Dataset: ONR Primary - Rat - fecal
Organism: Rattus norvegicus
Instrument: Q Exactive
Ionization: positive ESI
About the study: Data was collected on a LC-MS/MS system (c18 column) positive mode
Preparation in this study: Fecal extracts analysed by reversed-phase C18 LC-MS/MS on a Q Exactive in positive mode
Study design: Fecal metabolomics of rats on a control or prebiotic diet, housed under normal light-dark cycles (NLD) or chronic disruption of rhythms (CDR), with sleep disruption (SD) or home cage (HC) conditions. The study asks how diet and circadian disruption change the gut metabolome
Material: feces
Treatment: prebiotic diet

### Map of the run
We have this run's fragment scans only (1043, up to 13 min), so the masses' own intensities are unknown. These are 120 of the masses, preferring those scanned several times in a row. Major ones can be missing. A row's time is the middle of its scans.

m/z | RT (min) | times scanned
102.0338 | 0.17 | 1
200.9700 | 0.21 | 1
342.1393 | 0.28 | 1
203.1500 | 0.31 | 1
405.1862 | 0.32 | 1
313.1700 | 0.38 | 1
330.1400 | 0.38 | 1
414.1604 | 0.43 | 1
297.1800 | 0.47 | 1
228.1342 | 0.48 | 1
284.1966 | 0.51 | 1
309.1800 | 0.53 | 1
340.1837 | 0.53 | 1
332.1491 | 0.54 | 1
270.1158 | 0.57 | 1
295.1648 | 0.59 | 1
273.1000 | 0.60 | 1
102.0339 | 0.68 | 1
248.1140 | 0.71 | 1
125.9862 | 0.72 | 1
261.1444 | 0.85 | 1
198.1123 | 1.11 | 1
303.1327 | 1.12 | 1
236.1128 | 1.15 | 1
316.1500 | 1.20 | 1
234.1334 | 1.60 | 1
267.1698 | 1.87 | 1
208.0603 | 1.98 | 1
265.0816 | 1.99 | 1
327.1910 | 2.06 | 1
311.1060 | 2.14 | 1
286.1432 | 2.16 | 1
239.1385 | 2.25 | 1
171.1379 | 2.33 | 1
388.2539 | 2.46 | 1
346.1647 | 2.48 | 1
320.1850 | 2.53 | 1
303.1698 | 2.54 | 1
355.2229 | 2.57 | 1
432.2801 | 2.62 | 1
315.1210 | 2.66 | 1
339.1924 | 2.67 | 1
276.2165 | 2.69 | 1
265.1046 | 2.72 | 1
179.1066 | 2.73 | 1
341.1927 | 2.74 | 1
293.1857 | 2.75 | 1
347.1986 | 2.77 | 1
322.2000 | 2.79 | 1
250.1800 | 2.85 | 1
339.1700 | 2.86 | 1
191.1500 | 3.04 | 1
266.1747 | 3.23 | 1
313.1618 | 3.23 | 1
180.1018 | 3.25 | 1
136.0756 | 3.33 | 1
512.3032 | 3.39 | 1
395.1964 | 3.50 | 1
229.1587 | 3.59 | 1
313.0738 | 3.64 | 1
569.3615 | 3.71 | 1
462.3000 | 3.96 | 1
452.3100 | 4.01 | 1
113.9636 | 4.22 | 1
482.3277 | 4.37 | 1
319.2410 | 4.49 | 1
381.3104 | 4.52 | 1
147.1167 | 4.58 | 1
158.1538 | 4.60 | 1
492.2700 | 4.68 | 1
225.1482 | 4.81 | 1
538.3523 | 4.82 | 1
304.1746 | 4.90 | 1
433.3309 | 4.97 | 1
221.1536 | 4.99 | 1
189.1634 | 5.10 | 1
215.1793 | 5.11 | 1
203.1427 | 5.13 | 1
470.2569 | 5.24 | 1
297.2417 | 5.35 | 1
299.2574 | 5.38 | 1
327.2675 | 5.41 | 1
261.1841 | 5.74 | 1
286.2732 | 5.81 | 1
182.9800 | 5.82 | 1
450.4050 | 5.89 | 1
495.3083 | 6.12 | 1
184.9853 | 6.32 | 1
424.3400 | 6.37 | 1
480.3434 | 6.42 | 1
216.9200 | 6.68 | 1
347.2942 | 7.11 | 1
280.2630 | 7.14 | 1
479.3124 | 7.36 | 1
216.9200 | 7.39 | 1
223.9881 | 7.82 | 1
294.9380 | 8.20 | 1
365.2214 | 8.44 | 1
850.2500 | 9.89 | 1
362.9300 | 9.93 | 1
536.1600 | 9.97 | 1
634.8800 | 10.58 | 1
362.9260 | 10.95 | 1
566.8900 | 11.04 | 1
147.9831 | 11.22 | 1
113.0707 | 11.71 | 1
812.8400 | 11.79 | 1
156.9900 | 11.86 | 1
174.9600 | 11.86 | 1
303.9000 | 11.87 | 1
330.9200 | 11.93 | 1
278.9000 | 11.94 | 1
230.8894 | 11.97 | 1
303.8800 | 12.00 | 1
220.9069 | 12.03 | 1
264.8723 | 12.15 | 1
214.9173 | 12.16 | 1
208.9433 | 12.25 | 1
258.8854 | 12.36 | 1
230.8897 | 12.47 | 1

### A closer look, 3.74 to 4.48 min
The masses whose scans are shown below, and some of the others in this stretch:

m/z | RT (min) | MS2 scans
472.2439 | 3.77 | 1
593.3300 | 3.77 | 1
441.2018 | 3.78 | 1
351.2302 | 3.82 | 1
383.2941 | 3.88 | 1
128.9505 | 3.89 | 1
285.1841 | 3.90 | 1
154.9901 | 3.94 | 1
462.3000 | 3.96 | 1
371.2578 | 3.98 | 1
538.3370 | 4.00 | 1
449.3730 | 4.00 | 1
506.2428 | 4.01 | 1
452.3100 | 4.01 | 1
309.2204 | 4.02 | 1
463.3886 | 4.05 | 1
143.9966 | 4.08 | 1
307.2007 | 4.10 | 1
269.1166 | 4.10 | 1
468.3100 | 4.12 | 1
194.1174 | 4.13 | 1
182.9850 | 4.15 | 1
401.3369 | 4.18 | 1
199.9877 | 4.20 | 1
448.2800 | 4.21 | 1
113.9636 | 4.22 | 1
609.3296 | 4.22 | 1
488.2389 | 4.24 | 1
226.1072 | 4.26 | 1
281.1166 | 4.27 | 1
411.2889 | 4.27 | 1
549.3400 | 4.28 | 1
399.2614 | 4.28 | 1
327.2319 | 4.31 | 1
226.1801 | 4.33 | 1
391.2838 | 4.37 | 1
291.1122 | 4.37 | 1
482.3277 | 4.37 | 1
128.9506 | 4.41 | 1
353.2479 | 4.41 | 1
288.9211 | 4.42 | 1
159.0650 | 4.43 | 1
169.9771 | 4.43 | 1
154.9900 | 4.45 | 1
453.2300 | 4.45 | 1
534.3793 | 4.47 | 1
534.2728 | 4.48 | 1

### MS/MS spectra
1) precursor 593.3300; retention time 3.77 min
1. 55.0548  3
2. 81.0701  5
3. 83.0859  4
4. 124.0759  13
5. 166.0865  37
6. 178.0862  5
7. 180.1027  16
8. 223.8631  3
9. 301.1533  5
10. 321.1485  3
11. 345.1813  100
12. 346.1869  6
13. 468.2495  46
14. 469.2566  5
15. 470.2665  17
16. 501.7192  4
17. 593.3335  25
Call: [M+H]+ of C33H44N4O6; best candidate, uncertain: Urobilinogen, CCC1=C(C)C(Cc2[nH]c(Cc3[nH]c(CC4NC(=O)C(C)=C4CC)c(C)c3CCC(=O)O)c(CCC(=O)O)c2C)NC1=O. Likely class: Tetrapyrroles and derivatives.
Assigned peaks:
- 81.0701 C6H9+
- 124.0759 C7H10NO+
- 166.0865 C9H12NO2+
- 178.0862 C10H12NO2+
- 180.1027 C10H14NO2+
- 345.1813 C19H25N2O4+
- 468.2495 C26H34N3O5+
- 593.3335 precursor
Structure candidates for C33H44N4O6 [M+H]+, most likely first:
- Urobilinogen, CCC1=C(C)C(Cc2[nH]c(Cc3[nH]c(CC4NC(=O)C(C)=C4CC)c(C)c3CCC(=O)O)c(CCC(=O)O)c2C)NC1=O 53%
- none of these 47%

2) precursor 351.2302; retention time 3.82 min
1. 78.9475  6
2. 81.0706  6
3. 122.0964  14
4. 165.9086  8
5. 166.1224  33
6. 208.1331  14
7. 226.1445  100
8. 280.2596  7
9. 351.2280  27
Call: Tentative composition C19H31N2O4+.
Assigned peaks:
- 81.0706 C6H9+
- 122.0964 C8H12N+
- 166.1224 C10H16NO+
- 208.1331 C12H18NO2+
- 226.1445 C12H20NO3+
- 351.2280 precursor

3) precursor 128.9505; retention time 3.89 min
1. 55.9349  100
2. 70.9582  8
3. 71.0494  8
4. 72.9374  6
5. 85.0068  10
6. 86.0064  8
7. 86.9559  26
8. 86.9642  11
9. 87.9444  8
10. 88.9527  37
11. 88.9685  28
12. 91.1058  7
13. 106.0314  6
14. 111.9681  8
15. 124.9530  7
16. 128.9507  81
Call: Likely inorganic or metal-containing ion.

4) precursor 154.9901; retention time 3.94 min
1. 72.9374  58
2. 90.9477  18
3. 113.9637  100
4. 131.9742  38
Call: Likely inorganic or metal-containing ion.

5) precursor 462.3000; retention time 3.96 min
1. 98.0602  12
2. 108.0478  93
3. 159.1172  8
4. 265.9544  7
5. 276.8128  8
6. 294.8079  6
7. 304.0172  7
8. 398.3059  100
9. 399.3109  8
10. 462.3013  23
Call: Fragments with one fitting formula: 159.1172 C12H15+, 98.0602 C5H8NO+. No confident formula. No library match.

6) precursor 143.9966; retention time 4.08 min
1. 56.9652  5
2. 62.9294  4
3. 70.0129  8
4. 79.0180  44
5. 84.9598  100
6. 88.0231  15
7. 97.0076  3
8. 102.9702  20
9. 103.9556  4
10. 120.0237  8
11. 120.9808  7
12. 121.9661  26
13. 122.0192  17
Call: Likely inorganic or metal-containing ion. A better scan would help confirm this.

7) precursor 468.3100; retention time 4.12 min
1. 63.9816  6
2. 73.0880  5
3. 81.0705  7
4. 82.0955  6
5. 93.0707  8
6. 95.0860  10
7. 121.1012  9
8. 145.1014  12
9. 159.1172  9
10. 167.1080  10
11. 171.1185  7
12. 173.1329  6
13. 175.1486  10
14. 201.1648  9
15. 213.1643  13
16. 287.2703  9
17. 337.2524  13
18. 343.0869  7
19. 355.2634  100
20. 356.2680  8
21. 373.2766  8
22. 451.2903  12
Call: Tentative composition C29H42NO4+. Another ion of the same compound would help confirm this.
Assigned peaks:
- 81.0705 C6H9+
- 93.0707 C7H9+
- 95.0860 C7H11+
- 121.1012 C9H13+
- 145.1014 C11H13+
- 159.1172 C12H15+
- 173.1329 C13H17+
- 175.1486 C13H19+
- 201.1648 C15H21+
- 213.1643 C16H21+
- 337.2524 C24H33O+
- 355.2634 C24H35O2+

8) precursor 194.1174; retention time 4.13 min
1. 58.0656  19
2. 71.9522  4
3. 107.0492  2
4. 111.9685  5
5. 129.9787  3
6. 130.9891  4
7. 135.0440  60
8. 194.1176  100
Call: [M]+ of C11H16NO2; a weak lead is (4-carboxyphenyl)methyl-trimethylazanium, C[N+](C)(C)Cc1ccc(C(=O)O)cc1 or something close to it.
Assigned peaks:
- 58.0656 C3H8N+
- 107.0492 C7H7O+ (loss of C4H9NO)
- 135.0440 C8H7O2+ (loss of C3H9N)
- 194.1176 precursor
Structure candidates for C11H16NO2 [M]+, most likely first:
- (4-carboxyphenyl)methyl-trimethylazanium, C[N+](C)(C)Cc1ccc(C(=O)O)cc1 48%
- (3-carboxyphenyl)methyl-trimethylazanium, C[N+](C)(C)Cc1cccc(C(=O)O)c1 6%
- none of these 46%

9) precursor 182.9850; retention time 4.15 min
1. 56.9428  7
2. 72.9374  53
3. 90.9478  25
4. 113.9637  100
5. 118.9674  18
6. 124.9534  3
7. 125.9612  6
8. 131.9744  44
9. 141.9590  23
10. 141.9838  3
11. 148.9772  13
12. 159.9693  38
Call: Likely inorganic or metal-containing ion.

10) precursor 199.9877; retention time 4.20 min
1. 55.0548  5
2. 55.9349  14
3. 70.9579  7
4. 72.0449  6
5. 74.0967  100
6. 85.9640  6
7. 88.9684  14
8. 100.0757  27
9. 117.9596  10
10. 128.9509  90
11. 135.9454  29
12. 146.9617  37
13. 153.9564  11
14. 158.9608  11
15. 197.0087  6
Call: Likely inorganic or metal-containing ion.

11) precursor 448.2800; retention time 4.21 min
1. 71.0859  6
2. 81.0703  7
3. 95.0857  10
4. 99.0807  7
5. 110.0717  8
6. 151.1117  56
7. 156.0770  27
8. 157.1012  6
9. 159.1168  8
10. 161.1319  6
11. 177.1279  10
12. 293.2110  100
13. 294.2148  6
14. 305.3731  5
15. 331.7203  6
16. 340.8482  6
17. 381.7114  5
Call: Ranked ion formulas (unconfirmed): C24H38N3O5+, score 0.61. Top candidate: [M+H]+ of C24H37N3O5. Under C24H38N3O5+: fragment formulas: 293.2110 C18H29O3+, 177.1279 C12H17O+, 161.1319 C12H17+, 159.1168 C12H15+, 157.1012 C12H13+, 156.0770 C6H10N3O2+, 151.1117 C10H15O+, 110.0717 C5H8N3+, 99.0807 C6H11O+, 95.0857 C7H11+, 81.0703 C6H9+, 71.0859 C5H11+. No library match.

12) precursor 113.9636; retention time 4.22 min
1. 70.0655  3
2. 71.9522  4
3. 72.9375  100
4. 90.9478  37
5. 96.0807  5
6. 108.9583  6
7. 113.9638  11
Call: Reads as iron adduct ion (FeC2H4NO+).

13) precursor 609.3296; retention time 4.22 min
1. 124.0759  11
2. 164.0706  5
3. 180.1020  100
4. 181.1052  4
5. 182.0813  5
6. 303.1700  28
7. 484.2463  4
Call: Likely formula C33H44N4O7 ([M+H]+, ion C33H45N4O7+). Likely class: Tetrapyrroles and derivatives.
Assigned peaks:
- 124.0759 C7H10NO+
- 164.0706 C9H10NO2+
- 180.1020 C10H14NO2+
- 182.0813 C9H12NO3+
- 303.1700 C17H23N2O3+

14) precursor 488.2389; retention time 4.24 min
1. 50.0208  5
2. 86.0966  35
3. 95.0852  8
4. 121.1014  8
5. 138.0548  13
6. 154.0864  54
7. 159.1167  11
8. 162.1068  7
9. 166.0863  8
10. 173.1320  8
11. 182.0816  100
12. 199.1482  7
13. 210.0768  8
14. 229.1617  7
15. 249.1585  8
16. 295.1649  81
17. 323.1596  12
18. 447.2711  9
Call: Tentative composition C25H34N3O7+.
Assigned peaks:
- 86.0966 C5H12N+
- 95.0852 C7H11+
- 121.1014 C9H13+
- 138.0548 C7H8NO2+
- 154.0864 C8H12NO2+
- 159.1167 C12H15+
- 166.0863 C9H12NO2+
- 173.1320 C13H17+
- 182.0816 C9H12NO3+
- 199.1482 C15H19+
- 210.0768 C10H12NO4+
- 295.1649 C15H23N2O4+
- 323.1596 C16H23N2O5+

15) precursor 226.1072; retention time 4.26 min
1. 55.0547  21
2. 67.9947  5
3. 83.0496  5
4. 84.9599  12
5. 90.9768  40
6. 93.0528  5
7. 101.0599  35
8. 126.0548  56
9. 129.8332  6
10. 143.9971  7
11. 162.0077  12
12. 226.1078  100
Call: Tentative composition C11H16NO4+. This spectrum alone may not be enough to confirm it.
Assigned peaks:
- 55.0547 C4H7+
- 83.0496 C5H7O+
- 101.0599 C5H9O2+
- 126.0548 C6H8NO2+
- 226.1078 precursor
Structure candidates for C11H15NO4 [M+H]+, most likely first:
- 5-(3-hydroxy-2-methyl-4-oxo-1-pyridinyl)pentanoic acid, Cc1c(O)c(=O)ccn1CCCCC(=O)O 12%
- Cc1cc(O)cc(=O)n1CCCCC(=O)O (in silico) 4%
- none of these 84%

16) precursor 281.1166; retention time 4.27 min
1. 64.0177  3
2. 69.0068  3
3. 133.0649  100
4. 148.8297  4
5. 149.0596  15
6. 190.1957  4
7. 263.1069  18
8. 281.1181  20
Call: Composition C18H17O3+; not identified further.
Assigned peaks:
- 133.0649 C9H9O+
- 149.0596 C9H9O2+
- 263.1069 C18H15O2+ (loss of H2O)
- 281.1181 precursor

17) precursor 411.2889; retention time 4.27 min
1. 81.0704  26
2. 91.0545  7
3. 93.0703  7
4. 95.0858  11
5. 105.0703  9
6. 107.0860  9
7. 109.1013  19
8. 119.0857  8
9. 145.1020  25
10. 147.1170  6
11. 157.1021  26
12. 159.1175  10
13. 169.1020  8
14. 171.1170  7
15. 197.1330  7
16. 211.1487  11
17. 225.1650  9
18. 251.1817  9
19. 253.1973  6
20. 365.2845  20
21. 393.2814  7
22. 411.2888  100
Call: Likely formula C27H42O5 ([M+H-2H2O]+, ion C27H39O3+).
Assigned peaks:
- 81.0704 C6H9+
- 91.0545 C7H7+
- 93.0703 C7H9+
- 95.0858 C7H11+
- 105.0703 C8H9+
- 107.0860 C8H11+
- 109.1013 C8H13+
- 119.0857 C9H11+
- 145.1020 C11H13+
- 147.1170 C11H15+
- 157.1021 C12H13+
- 159.1175 C12H15+
- 169.1020 C13H13+
- 171.1170 C13H15+
- 197.1330 C15H17+
- 211.1487 C16H19+
- 365.2845 C26H37O+ (loss of CH2O2)
- 411.2888 precursor

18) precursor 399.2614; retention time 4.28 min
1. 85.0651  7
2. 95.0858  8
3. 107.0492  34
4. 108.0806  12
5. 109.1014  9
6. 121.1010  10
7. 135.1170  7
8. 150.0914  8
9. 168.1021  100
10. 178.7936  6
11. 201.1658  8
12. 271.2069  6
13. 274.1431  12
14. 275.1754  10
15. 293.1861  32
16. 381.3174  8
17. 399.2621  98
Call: Tentative composition C22H36N2NaO3+. Another ion of the same compound would help confirm this.
Assigned peaks:
- 85.0651 C5H9O+
- 95.0858 C7H11+
- 107.0492 C7H7O+
- 108.0806 C7H10N+
- 109.1014 C8H13+
- 121.1010 C9H13+
- 135.1170 C10H15+
- 150.0914 C9H12NO+
- 168.1021 C9H14NO2+
- 274.1431 C16H20NO3+
- 275.1754 C16H23N2O2+
- 293.1861 C16H25N2O3+
- 399.2621 precursor

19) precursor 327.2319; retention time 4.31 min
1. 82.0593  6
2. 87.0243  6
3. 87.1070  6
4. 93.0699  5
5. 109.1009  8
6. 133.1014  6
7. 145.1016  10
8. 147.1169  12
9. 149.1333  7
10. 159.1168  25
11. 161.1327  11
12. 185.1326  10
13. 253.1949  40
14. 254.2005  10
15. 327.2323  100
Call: Tentative composition C22H31O2+.
Assigned peaks:
- 93.0699 C7H9+
- 109.1009 C8H13+
- 133.1014 C10H13+
- 145.1016 C11H13+
- 147.1169 C11H15+
- 149.1333 C11H17+
- 159.1168 C12H15+
- 161.1327 C12H17+
- 185.1326 C14H17+
- 253.1949 C19H25+ (loss of C3H6O2)
- 327.2323 precursor

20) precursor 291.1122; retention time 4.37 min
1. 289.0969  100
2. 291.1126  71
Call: Tentative composition C18H15N2O2+.

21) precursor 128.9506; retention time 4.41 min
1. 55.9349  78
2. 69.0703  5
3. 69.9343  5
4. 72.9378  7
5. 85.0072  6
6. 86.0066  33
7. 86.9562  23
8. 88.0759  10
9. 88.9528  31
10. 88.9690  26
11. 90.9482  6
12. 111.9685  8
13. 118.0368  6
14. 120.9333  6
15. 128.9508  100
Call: Likely inorganic or metal-containing ion.

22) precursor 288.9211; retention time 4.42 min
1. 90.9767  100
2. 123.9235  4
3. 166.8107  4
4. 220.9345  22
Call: Likely inorganic or metal-containing ion.

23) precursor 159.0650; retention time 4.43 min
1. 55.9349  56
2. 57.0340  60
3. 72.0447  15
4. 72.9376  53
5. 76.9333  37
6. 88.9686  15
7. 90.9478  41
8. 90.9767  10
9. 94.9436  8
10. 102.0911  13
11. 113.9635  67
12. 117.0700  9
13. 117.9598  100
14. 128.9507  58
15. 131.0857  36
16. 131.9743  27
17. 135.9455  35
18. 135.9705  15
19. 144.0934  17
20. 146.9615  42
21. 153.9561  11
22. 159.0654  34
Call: Tentative composition C7H11O4+. A better scan would help confirm this. Much of the strong signal is not assigned to this ion.

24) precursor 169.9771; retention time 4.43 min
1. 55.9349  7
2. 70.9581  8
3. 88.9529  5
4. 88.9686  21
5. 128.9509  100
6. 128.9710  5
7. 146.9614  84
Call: Likely inorganic or metal-containing ion.

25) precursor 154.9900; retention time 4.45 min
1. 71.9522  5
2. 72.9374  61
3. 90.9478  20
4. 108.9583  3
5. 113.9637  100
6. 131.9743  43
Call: Likely inorganic or metal-containing ion.

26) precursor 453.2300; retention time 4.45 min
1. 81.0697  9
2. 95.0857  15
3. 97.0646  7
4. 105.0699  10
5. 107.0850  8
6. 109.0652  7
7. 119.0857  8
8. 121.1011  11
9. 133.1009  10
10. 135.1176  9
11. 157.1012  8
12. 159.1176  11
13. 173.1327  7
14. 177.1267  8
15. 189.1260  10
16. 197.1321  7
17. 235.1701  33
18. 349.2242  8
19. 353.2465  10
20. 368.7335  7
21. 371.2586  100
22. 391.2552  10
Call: Fragments with one fitting formula: 173.1327 C13H17+, 157.1012 C12H13+, 133.1009 C10H13+, 121.1011 C9H13+, 119.0857 C9H11+, 109.0652 C7H9O+, 107.0850 C8H11+, 105.0699 C8H9+, 97.0646 C6H9O+, 95.0857 C7H11+, 81.0697 C6H9+. No confident formula. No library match.

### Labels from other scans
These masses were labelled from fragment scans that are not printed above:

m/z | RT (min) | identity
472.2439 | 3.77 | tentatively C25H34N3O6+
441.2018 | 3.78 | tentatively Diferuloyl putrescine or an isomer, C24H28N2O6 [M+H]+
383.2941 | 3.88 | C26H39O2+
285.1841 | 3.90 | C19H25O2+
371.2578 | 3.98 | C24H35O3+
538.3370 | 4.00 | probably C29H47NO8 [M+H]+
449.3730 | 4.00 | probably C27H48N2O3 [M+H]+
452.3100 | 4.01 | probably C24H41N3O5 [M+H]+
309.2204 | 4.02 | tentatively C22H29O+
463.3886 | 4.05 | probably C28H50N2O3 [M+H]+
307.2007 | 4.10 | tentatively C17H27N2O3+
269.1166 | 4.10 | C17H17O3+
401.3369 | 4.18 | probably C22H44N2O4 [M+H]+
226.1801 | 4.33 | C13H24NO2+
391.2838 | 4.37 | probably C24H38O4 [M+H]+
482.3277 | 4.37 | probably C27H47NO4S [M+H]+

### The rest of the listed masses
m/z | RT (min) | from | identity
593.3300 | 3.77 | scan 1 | tentatively Urobilinogen, C33H44N4O6 [M+H]+
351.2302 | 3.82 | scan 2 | tentatively C19H31N2O4+
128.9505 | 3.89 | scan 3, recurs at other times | probably an inorganic or metal-containing ion (perhaps background, or a peak's tail)
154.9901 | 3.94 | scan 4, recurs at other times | probably an inorganic or metal-containing ion (perhaps background, or a peak's tail)
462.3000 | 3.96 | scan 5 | unknown
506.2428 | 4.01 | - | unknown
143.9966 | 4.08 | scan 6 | probably an inorganic or metal-containing ion
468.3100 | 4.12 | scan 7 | tentatively C29H42NO4+
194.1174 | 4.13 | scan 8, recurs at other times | tentatively (4-carboxyphenyl)methyl-trimethylazanium or an isomer, C11H16NO2 [M]+, usually a lab contaminant (perhaps background, or a peak's tail)
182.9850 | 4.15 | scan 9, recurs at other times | probably an inorganic or metal-containing ion (perhaps background, or a peak's tail)
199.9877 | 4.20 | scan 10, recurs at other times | probably an inorganic or metal-containing ion (perhaps background, or a peak's tail)
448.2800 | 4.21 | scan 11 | unknown
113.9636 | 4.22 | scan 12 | probably an iron adduct ion
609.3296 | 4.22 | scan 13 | probably C33H44N4O7 [M+H]+
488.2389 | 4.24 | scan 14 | tentatively C25H34N3O7+
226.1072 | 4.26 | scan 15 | tentatively C11H16NO4+
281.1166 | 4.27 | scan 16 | C18H17O3+
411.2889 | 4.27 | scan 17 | probably C27H42O5 [M+H-2H2O]+
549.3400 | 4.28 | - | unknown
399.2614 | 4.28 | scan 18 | tentatively C22H36N2NaO3+
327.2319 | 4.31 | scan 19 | tentatively C22H31O2+
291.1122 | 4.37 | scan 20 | tentatively C18H15N2O2+
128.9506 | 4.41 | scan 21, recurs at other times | probably an inorganic or metal-containing ion (perhaps background, or a peak's tail)
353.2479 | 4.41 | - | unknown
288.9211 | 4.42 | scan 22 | probably an inorganic or metal-containing ion
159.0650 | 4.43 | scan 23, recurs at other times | tentatively C7H11O4+ (the spectrum may be mixed) (perhaps background, or a peak's tail)
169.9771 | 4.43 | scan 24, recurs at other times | probably an inorganic or metal-containing ion (perhaps background, or a peak's tail)
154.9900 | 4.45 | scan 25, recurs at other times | probably an inorganic or metal-containing ion (perhaps background, or a peak's tail)
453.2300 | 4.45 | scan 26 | unknown
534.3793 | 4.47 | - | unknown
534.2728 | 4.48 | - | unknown